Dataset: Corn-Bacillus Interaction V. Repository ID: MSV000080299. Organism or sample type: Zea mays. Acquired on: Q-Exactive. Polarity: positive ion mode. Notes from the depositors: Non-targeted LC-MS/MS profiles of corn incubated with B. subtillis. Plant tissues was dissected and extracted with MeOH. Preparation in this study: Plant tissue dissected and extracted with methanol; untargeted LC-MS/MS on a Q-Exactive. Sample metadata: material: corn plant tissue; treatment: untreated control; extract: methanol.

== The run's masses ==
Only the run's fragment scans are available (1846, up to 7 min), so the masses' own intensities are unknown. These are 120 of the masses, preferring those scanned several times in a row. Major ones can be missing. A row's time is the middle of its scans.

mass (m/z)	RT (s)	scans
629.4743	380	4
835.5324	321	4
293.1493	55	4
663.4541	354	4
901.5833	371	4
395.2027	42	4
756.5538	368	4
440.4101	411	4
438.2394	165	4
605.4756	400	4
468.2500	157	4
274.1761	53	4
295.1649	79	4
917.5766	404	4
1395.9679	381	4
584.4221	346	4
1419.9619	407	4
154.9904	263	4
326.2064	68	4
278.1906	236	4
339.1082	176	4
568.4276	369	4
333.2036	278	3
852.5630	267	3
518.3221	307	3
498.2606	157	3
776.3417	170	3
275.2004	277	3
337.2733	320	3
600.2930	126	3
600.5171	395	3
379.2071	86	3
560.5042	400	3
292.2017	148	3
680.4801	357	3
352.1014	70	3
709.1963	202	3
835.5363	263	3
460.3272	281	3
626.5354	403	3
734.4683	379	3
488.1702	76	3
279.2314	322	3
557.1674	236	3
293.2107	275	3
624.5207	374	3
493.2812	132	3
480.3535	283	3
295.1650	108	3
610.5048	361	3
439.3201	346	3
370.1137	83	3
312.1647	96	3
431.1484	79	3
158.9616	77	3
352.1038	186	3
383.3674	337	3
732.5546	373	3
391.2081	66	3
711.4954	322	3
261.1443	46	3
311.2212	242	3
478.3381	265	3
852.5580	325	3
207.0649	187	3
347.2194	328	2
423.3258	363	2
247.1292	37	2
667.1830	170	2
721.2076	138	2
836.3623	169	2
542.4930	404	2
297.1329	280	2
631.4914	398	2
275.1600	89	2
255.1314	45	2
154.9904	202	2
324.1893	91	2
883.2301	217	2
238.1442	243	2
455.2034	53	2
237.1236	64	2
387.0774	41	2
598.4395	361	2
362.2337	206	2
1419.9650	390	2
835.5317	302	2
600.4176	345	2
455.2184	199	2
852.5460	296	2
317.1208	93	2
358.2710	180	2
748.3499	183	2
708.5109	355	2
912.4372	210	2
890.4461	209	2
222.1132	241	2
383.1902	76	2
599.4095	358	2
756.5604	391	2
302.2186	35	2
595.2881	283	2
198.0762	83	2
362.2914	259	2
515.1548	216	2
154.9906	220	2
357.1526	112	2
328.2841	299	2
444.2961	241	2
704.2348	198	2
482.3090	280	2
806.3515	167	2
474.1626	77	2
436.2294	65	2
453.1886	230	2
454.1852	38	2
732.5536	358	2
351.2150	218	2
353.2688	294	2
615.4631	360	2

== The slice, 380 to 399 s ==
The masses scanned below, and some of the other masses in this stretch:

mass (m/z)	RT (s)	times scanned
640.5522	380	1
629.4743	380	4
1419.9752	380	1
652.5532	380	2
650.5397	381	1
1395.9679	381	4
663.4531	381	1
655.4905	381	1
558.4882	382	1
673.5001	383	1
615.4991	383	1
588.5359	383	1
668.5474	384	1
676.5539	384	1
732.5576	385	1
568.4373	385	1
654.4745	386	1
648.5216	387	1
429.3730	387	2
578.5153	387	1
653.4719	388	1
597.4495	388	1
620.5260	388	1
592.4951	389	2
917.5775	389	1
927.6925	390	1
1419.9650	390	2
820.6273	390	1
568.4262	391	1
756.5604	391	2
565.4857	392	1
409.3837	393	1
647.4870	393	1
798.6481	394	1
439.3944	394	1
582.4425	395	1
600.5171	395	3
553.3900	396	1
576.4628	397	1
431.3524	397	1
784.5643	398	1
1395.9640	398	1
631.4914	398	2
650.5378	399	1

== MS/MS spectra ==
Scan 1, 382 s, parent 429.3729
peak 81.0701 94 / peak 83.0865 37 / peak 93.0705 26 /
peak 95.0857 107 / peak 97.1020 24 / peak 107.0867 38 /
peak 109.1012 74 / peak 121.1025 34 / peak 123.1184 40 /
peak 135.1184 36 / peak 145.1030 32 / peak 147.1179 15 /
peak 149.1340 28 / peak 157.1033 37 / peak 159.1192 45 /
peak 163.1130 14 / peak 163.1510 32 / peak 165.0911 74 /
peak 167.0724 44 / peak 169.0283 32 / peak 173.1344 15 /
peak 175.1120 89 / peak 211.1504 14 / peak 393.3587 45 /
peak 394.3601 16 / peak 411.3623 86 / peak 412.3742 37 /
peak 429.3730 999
Likely formula C29H48O2 ([M+H]+, ion C29H49O2+). Likely class: Steroids and steroid derivatives.
Ranked candidates for C29H48O2 [M+H]+:
- CCC(CCC(C)C1CCC2C3C(=O)C=C4CC(O)CCC4(C)C3CCC12C)C(C)C: 0.24
- 6alpha-hydroxystigmast-4-en-3-one, CCC(CCC(C)C1CCC2C3CC(O)C4=CC(=O)CCC4(C)C3CCC12C)C(C)C: 0.10
- CCC(CCC(C)C1CCC2C3C(C=O)=C4CC(O)CCC4(C)C3CCC12C)C(C)C: 0.05
- none of these: 0.61
Peak formulas, by exact mass:
- m/z 429.3730 precursor
- m/z 411.3623 C29H47O+ loss of H2O
- m/z 175.1120 C12H15O+
- m/z 165.0911 C10H13O2+
- m/z 147.1179 C11H15+
- m/z 109.1012 C8H13+
- m/z 107.0867 C8H11+
- m/z 97.1020 C7H13+
- m/z 95.0857 C7H11+
- m/z 93.0705 C7H9+
- m/z 83.0865 C6H11+
- m/z 81.0701 C6H9+

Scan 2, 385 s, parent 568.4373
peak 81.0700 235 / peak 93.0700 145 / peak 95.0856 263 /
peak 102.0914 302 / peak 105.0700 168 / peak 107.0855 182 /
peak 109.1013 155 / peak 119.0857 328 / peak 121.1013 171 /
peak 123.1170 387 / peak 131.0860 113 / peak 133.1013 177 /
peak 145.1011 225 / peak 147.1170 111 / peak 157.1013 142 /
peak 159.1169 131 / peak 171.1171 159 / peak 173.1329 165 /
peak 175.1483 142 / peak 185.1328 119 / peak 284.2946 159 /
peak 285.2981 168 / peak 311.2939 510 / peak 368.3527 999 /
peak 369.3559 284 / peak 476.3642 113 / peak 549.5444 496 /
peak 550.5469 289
By mass alone: 173.1329 C13H17+, 171.1171 C13H15+, 159.1169 C12H15+, 157.1013 C12H13+, 147.1170 C11H15+, 145.1011 C11H13+, 133.1013 C10H13+, 131.0860 C10H11+, 123.1170 C9H15+, 121.1013 C9H13+, 119.0857 C9H11+, 109.1013 C8H13+, 107.0855 C8H11+, 105.0700 C8H9+, 95.0856 C7H11+, 93.0700 C7H9+, 81.0700 C6H9+.

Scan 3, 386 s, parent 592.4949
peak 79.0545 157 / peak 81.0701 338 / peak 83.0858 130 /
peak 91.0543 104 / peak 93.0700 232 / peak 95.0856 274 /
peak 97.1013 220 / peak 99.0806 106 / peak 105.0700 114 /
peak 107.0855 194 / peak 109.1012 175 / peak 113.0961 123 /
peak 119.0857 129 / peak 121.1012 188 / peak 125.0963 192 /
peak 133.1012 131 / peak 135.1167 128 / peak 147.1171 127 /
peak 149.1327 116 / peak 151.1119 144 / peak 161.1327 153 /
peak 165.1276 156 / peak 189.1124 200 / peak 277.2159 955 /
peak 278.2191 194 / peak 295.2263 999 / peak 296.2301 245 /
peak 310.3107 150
Likely formula C36H62O5 ([M+NH4]+, ion C36H66NO5+).
Peak formulas, by exact mass:
- m/z 310.3107 C20H40NO+
- m/z 295.2263 C18H31O3+
- m/z 277.2159 C18H29O2+
- m/z 189.1124 C9H17O4+
- m/z 165.1276 C11H17O+
- m/z 161.1327 C12H17+
- m/z 151.1119 C10H15O+
- m/z 149.1327 C11H17+
- m/z 147.1171 C11H15+
- m/z 135.1167 C10H15+
- m/z 133.1012 C10H13+
- m/z 125.0963 C8H13O+
- m/z 121.1012 C9H13+
- m/z 119.0857 C9H11+
- m/z 113.0961 C7H13O+
- m/z 109.1012 C8H13+
- m/z 107.0855 C8H11+
- m/z 105.0700 C8H9+
- m/z 99.0806 C6H11O+
- m/z 97.1013 C7H13+
- m/z 95.0856 C7H11+
- m/z 93.0700 C7H9+
- m/z 91.0543 C7H7+
- m/z 83.0858 C6H11+
- m/z 81.0701 C6H9+
- m/z 79.0545 C6H7+

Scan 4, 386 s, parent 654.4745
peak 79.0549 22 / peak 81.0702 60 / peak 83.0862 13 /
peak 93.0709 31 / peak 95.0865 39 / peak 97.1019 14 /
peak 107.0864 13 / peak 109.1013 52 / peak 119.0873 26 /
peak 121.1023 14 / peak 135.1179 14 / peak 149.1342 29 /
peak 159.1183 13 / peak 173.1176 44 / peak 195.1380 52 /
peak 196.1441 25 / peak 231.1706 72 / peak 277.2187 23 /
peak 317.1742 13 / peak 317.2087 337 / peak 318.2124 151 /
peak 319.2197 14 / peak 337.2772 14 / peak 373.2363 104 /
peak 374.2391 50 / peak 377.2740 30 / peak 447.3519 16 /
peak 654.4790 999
By mass alone: 109.1013 C8H13+, 95.0865 C7H11+, 93.0709 C7H9+, 81.0702 C6H9+, 79.0549 C6H7+.

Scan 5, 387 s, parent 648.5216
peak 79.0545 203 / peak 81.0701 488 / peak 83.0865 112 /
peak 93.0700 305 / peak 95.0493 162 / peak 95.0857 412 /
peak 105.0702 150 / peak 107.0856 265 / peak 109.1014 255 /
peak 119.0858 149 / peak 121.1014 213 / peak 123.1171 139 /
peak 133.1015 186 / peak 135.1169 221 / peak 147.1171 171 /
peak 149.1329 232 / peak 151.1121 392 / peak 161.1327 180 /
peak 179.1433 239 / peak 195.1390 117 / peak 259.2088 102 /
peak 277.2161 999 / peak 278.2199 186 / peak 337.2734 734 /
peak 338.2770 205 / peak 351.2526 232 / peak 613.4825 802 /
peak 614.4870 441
Tentative composition C39H70NO6+.
Peak formulas, by exact mass:
- m/z 614.4870 C39H66O5+•
- m/z 613.4825 C39H65O5+ loss of H2O + NH3
- m/z 351.2526 C21H35O4+
- m/z 337.2734 C21H37O3+
- m/z 277.2161 C18H29O2+
- m/z 195.1390 C12H19O2+
- m/z 179.1433 C12H19O+
- m/z 161.1327 C12H17+
- m/z 151.1121 C10H15O+
- m/z 149.1329 C11H17+
- m/z 147.1171 C11H15+
- m/z 135.1169 C10H15+
- m/z 133.1015 C10H13+
- m/z 123.1171 C9H15+
- m/z 121.1014 C9H13+
- m/z 119.0858 C9H11+
- m/z 109.1014 C8H13+
- m/z 107.0856 C8H11+
- m/z 105.0702 C8H9+
- m/z 95.0857 C7H11+
- m/z 95.0493 C6H7O+
- m/z 93.0700 C7H9+
- m/z 83.0865 C6H11+
- m/z 81.0701 C6H9+
- m/z 79.0545 C6H7+

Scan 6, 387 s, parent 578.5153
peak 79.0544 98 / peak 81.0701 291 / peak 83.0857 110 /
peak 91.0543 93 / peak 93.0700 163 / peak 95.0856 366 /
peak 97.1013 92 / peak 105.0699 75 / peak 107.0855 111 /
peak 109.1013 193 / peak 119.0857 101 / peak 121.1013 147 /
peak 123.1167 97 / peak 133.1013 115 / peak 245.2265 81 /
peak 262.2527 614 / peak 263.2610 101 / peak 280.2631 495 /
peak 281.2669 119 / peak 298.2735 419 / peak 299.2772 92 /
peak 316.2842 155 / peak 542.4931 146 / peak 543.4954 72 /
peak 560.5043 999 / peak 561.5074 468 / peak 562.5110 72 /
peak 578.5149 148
Likely formula C36H67NO4 ([M+H]+, ion C36H68NO4+).
Peak formulas, by exact mass:
- m/z 578.5149 precursor
- m/z 560.5043 C36H66NO3+ loss of H2O
- m/z 542.4931 C36H64NO2+ loss of 2 H2O
- m/z 316.2842 C18H38NO3+
- m/z 298.2735 C18H36NO2+
- m/z 280.2631 C18H34NO+
- m/z 262.2527 C18H32N+
- m/z 245.2265 C18H29+
- m/z 133.1013 C10H13+
- m/z 123.1167 C9H15+
- m/z 121.1013 C9H13+
- m/z 119.0857 C9H11+
- m/z 109.1013 C8H13+
- m/z 107.0855 C8H11+
- m/z 105.0699 C8H9+
- m/z 97.1013 C7H13+
- m/z 95.0856 C7H11+
- m/z 93.0700 C7H9+
- m/z 91.0543 C7H7+
- m/z 83.0857 C6H11+
- m/z 81.0701 C6H9+
- m/z 79.0544 C6H7+

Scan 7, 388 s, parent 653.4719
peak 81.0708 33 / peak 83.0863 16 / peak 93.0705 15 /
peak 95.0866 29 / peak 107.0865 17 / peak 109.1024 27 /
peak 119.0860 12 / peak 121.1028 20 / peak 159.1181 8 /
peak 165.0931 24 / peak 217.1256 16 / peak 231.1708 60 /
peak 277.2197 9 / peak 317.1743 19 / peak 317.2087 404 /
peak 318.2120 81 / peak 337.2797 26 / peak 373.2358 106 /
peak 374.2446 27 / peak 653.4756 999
Likely formula C39H66O6 ([M+Na]+, ion C39H66NaO6+).
Peak formulas, by exact mass:
- m/z 653.4756 precursor
- m/z 317.2087 C18H30NaO3+
- m/z 231.1708 C14H24NaO+
- m/z 109.1024 C8H13+
- m/z 107.0865 C8H11+
- m/z 95.0866 C7H11+
- m/z 83.0863 C6H11+
- m/z 81.0708 C6H9+

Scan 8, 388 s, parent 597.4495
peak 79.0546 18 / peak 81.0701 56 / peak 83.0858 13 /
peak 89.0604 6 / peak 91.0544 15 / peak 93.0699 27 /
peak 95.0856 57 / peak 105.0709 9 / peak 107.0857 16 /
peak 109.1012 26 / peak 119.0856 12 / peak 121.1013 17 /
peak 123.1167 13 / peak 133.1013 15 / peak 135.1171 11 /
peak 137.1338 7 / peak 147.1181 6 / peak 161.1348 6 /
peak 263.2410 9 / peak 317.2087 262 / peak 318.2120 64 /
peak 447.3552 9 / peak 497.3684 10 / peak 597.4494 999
Appears at about the same time as scan 3, and the two masses fit one molecule, C36H62O5, as [M+NH4]+ there and [M+Na]+ here. That would make the ion C36H62NaO5+.
Ranked candidates for C36H62O5 [M+Na]+:
- CCCCCC=CCC=CCCCCCCCC(=O)OOOC(=O)CCCCCCCC=CCC=CCCCCC: 0.18
- CCC=CCC=CCC(O)CCCCCCCCC(=O)OC(CC=CCC=CCC)CCCCCCCCC(=O)O: 0.05
- none of these: 0.77
Peak formulas, by exact mass:
- m/z 597.4494 precursor
- m/z 317.2087 C18H30NaO3+
- m/z 135.1171 C10H15+
- m/z 133.1013 C10H13+
- m/z 123.1167 C9H15+
- m/z 121.1013 C9H13+
- m/z 119.0856 C9H11+
- m/z 109.1012 C8H13+
- m/z 107.0857 C8H11+
- m/z 95.0856 C7H11+
- m/z 93.0699 C7H9+
- m/z 91.0544 C7H7+
- m/z 83.0858 C6H11+
- m/z 81.0701 C6H9+
- m/z 79.0546 C6H7+

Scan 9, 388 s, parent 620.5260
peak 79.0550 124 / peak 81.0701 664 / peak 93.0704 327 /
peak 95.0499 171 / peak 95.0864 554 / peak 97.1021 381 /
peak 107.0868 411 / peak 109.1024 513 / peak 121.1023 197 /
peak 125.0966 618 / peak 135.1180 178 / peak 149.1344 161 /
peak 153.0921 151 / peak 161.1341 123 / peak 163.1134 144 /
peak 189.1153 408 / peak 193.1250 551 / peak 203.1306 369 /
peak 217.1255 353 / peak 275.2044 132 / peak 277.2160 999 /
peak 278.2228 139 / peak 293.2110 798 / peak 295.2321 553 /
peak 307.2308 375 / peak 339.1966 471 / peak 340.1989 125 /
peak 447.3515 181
By mass alone: 153.0921 C9H13O2+, 135.1180 C10H15+, 125.0966 C8H13O+, 121.1023 C9H13+, 109.1024 C8H13+, 97.1021 C7H13+, 95.0864 C7H11+, 95.0499 C6H7O+, 93.0704 C7H9+, 81.0701 C6H9+, 79.0550 C6H7+.

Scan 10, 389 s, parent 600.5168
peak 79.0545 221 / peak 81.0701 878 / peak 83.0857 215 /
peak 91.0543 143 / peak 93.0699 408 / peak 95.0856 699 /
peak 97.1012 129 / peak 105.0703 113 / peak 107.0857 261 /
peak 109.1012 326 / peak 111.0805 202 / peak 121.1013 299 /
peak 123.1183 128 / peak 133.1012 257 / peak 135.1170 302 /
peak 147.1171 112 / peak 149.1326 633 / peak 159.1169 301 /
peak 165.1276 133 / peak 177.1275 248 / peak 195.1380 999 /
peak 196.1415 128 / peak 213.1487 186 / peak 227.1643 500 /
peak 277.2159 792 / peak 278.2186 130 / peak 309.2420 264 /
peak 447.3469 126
Likely formula C35H66O6 ([M+NH4]+, ion C35H70NO6+). A better scan would help confirm this.
Peak formulas, by exact mass:
- m/z 309.2420 C19H33O3+
- m/z 277.2159 C18H29O2+
- m/z 227.1643 C13H23O3+
- m/z 213.1487 C12H21O3+
- m/z 195.1380 C12H19O2+
- m/z 177.1275 C12H17O+
- m/z 165.1276 C11H17O+
- m/z 159.1169 C12H15+
- m/z 149.1326 C11H17+
- m/z 147.1171 C11H15+
- m/z 135.1170 C10H15+
- m/z 133.1012 C10H13+
- m/z 121.1013 C9H13+
- m/z 111.0805 C7H11O+
- m/z 109.1012 C8H13+
- m/z 107.0857 C8H11+
- m/z 105.0703 C8H9+
- m/z 97.1012 C7H13+
- m/z 95.0856 C7H11+
- m/z 93.0699 C7H9+
- m/z 91.0543 C7H7+
- m/z 83.0857 C6H11+
- m/z 81.0701 C6H9+
- m/z 79.0545 C6H7+

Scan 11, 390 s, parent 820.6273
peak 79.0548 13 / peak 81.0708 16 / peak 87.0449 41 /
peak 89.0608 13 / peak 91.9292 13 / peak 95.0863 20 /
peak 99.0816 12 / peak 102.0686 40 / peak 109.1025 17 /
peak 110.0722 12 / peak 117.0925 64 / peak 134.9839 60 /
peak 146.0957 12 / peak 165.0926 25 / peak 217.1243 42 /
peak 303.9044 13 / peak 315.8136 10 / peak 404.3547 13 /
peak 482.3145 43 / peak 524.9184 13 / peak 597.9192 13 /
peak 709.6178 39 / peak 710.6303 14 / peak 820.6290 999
By mass alone: 99.0816 C6H11O+, 95.0863 C7H11+, 89.0608 C4H9O2+, 87.0449 C4H7O2+, 81.0708 C6H9+, 79.0548 C6H7+. Commonly read as 89.0608 (polyethylene glycol unit), though other structures fit.

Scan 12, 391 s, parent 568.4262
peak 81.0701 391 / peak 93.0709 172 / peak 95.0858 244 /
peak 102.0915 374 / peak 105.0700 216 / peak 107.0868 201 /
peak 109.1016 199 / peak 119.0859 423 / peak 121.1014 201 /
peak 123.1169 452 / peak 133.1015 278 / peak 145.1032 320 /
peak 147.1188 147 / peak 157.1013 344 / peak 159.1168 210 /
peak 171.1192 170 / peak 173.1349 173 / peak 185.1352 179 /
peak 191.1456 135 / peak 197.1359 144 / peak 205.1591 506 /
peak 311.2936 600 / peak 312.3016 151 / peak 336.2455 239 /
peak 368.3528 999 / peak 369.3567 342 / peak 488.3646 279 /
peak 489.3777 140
By mass alone: 159.1168 C12H15+, 157.1013 C12H13+, 133.1015 C10H13+, 123.1169 C9H15+, 121.1014 C9H13+, 119.0859 C9H11+, 109.1016 C8H13+, 105.0700 C8H9+, 95.0858 C7H11+, 93.0709 C7H9+, 81.0701 C6H9+.

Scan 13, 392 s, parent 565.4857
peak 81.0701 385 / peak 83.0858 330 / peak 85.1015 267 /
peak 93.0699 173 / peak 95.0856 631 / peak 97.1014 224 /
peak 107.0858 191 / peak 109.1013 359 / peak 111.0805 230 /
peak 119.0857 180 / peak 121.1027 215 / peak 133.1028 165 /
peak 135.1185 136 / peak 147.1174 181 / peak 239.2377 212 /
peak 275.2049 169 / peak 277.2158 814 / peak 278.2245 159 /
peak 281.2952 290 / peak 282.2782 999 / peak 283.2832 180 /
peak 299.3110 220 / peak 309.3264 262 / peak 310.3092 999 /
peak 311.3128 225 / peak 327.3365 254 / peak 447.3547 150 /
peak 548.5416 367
By mass alone: 147.1174 C11H15+, 119.0857 C9H11+, 109.1013 C8H13+, 107.0858 C8H11+, 97.1014 C7H13+, 95.0856 C7H11+, 93.0699 C7H9+, 85.1015 C6H13+, 83.0858 C6H11+, 81.0701 C6H9+.

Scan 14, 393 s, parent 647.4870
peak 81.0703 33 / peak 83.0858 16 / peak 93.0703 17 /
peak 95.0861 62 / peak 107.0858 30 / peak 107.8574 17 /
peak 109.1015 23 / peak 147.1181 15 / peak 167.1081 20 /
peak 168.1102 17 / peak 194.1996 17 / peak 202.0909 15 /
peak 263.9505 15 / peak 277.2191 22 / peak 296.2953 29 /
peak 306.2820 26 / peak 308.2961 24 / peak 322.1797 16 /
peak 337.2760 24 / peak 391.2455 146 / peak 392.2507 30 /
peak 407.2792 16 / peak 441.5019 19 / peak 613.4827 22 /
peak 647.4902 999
Tentative composition C39H67O7+.
Ranked candidates for C39H66O7 [M+H]+:
- CCCCCCCCCCCCC(OCOC)C1CCC(C(CC#CC=CCCCCCCCC2=CC(C)OC2=O)OCOC)O1: 0.29
- CCCCCCCCCCCCC1OC(C(CC#CC=CCCCCCCCC2=CC(C)OC2=O)OCOC)CCC1OCOC: 0.05
- CCCCCCCCCCC(OC(C)=O)C1CCC(C2CCC(C(=O)CCCCCCCCCCCCC3=CC(C)OC3=O)O2)O1: 0.04
- none of these: 0.62
Peak formulas, by exact mass:
- m/z 647.4902 precursor
- m/z 407.2792 C24H39O5+
- m/z 391.2455 C23H35O5+
- m/z 337.2760 C21H37O3+
- m/z 322.1797 C18H26O5+•
- m/z 109.1015 C8H13+
- m/z 107.0858 C8H11+
- m/z 95.0861 C7H11+
- m/z 93.0703 C7H9+
- m/z 83.0858 C6H11+
- m/z 81.0703 C6H9+

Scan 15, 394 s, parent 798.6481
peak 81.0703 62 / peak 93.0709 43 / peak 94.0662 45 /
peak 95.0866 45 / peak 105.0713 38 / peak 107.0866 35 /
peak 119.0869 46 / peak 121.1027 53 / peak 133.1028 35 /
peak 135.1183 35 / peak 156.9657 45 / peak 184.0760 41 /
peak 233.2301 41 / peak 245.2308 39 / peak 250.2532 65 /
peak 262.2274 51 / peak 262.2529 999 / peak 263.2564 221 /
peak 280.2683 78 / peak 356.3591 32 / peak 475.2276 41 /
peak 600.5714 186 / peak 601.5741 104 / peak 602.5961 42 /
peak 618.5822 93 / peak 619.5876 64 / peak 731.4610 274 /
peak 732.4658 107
A weak lead: HexCer 40:2;O3, C46H87NO9, [M+H]+. A better scan would help confirm this.
Peak formulas, by exact mass:
- m/z 618.5822 C40H76NO3+
- m/z 600.5714 C40H74NO2+
- m/z 262.2529 C18H32N+
- m/z 250.2532 C17H32N+
- m/z 184.0760 C12H10NO+
- m/z 95.0866 C7H11+
- m/z 94.0662 C6H8N+
- m/z 93.0709 C7H9+
- m/z 81.0703 C6H9+

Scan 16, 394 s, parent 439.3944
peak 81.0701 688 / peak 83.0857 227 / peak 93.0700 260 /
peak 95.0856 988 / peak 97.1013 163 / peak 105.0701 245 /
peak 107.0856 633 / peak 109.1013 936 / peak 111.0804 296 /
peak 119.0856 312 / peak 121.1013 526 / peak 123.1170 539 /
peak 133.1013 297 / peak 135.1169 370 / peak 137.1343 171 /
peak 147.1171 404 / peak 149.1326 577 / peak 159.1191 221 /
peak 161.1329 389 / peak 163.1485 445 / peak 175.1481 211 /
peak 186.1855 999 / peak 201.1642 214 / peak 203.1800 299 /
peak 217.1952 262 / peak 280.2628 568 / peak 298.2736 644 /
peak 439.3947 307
Tentative composition C31H51O+.
Peak formulas, by exact mass:
- m/z 439.3947 precursor
- m/z 217.1952 C16H25+
- m/z 203.1800 C15H23+
- m/z 201.1642 C15H21+
- m/z 175.1481 C13H19+
- m/z 163.1485 C12H19+
- m/z 161.1329 C12H17+
- m/z 149.1326 C11H17+
- m/z 147.1171 C11H15+
- m/z 135.1169 C10H15+
- m/z 133.1013 C10H13+
- m/z 123.1170 C9H15+
- m/z 121.1013 C9H13+
- m/z 119.0856 C9H11+
- m/z 111.0804 C7H11O+
- m/z 109.1013 C8H13+
- m/z 107.0856 C8H11+
- m/z 105.0701 C8H9+
- m/z 97.1013 C7H13+
- m/z 95.0856 C7H11+
- m/z 93.0700 C7H9+
- m/z 83.0857 C6H11+
- m/z 81.0701 C6H9+

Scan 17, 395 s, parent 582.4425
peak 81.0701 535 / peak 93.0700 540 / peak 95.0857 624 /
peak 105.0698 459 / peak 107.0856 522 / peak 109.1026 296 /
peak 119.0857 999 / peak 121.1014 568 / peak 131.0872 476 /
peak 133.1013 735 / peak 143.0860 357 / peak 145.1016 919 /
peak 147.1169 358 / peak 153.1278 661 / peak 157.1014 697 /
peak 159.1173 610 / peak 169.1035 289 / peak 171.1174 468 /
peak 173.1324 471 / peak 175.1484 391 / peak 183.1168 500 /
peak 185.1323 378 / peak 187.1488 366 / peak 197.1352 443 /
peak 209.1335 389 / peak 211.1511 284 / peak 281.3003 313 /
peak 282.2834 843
By mass alone: 173.1324 C13H17+, 171.1174 C13H15+, 159.1173 C12H15+, 157.1014 C12H13+, 147.1169 C11H15+, 145.1016 C11H13+, 143.0860 C11H11+, 133.1013 C10H13+, 121.1014 C9H13+, 119.0857 C9H11+, 107.0856 C8H11+, 105.0698 C8H9+, 95.0857 C7H11+, 93.0700 C7H9+, 81.0701 C6H9+.

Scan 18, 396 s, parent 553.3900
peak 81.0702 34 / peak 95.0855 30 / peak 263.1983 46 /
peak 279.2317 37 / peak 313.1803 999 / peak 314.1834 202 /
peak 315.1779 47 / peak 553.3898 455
Likely formula C30H58O5S ([M+Na]+, ion C30H58NaO5S+).
Ranked candidates for C30H58O5S [M+Na]+:
- Didodecyl 3,3'-sulphinylbispropionate, CCCCCCCCCCCCOC(=O)CC[S+]([O-])CCC(=O)OCCCCCCCCCCCC: 0.37
- none of these: 0.63
Peak formulas, by exact mass:
- m/z 553.3898 precursor
- m/z 313.1803 C15H30NaO3S+
- m/z 263.1983 C15H28NaO2+

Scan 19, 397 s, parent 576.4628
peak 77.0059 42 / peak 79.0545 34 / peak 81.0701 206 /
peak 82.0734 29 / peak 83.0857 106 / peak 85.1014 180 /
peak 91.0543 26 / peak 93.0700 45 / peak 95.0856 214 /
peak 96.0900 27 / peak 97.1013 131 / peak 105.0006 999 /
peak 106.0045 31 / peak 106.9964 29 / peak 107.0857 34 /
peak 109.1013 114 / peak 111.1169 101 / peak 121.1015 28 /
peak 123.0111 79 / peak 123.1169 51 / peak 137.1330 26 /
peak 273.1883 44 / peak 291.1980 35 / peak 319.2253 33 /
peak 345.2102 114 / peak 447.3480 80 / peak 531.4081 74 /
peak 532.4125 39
Likely formula C32H62O5S ([M+NH4]+, ion C32H66NO5S+).
Ranked candidates for C32H62O5S [M+NH4]+:
- CCCCCCCCCCCCCCOC(=O)CCS(=O)CCC(=O)OCCCCCCCCCCCC (in silico): 0.19
- none of these: 0.81
Peak formulas, by exact mass:
- m/z 531.4081 C30H59O5S+ loss of C2H7N
- m/z 447.3480 C25H51O4S+
- m/z 273.1883 C15H29O2S+
- m/z 123.1169 C9H15+
- m/z 123.0111 C3H7O3S+
- m/z 111.1169 C8H15+
- m/z 109.1013 C8H13+
- m/z 105.0006 C3H5O2S+
- m/z 97.1013 C7H13+
- m/z 95.0856 C7H11+
- m/z 93.0700 C7H9+
- m/z 85.1014 C6H13+
- m/z 83.0857 C6H11+
- m/z 81.0701 C6H9+
- m/z 77.0059 C2H5OS+

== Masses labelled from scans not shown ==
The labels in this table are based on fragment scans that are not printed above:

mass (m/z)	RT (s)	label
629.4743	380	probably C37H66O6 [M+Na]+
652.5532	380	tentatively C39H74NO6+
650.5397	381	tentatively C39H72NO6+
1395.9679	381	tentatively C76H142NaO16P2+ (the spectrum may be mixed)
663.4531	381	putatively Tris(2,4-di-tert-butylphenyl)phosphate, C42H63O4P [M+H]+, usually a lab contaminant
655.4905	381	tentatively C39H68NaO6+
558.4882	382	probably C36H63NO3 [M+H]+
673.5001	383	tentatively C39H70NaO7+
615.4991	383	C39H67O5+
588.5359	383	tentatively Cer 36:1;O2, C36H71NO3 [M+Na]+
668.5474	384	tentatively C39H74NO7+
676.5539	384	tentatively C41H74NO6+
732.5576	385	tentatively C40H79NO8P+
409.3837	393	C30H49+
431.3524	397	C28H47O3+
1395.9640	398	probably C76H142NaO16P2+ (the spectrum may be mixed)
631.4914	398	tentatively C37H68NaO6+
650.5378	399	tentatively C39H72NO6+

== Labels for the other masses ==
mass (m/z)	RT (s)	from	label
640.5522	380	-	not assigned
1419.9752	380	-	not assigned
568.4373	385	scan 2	not assigned
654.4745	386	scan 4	not assigned
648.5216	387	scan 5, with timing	probably [M+NH4]+ of the molecule that gives 653.4719 (C39H66O6)
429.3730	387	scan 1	probably C29H48O2 [M+H]+
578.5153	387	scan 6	probably C36H67NO4 [M+H]+
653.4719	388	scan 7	probably C39H66O6 [M+Na]+
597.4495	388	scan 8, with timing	probably [M+Na]+ of the molecule that gives 592.4951 (C36H62O5)
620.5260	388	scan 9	not assigned
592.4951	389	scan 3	probably C36H62O5 [M+NH4]+
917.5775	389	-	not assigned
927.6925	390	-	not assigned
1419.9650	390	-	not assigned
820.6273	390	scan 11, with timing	probably [M+Na]+ of the molecule that gives 798.6481 (tentatively HexCer 40:2;O3)
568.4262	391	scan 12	not assigned
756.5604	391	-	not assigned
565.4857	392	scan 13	not assigned
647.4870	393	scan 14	tentatively C39H67O7+
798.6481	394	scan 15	tentatively HexCer 40:2;O3, C46H87NO9 [M+H]+
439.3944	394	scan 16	tentatively C31H51O+
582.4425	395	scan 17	not assigned
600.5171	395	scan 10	probably C35H66O6 [M+NH4]+
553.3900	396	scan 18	probably C30H58O5S [M+Na]+
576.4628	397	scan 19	probably C32H62O5S [M+NH4]+
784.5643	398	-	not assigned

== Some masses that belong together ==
- At 388 s, 2 masses probably come from one molecule, C39H66O6: 653.4719 [M+Na]+ and 648.5216 [M+NH4]+.
- At 389 s, 2 masses probably come from one molecule, C36H62O5: 592.4951 [M+NH4]+ and 597.4495 [M+Na]+.
- At 394 s, 2 masses probably come from one molecule, tentatively HexCer 40:2;O3 (C46H87NO9): 798.6481 [M+H]+ and 820.6273 [M+Na]+.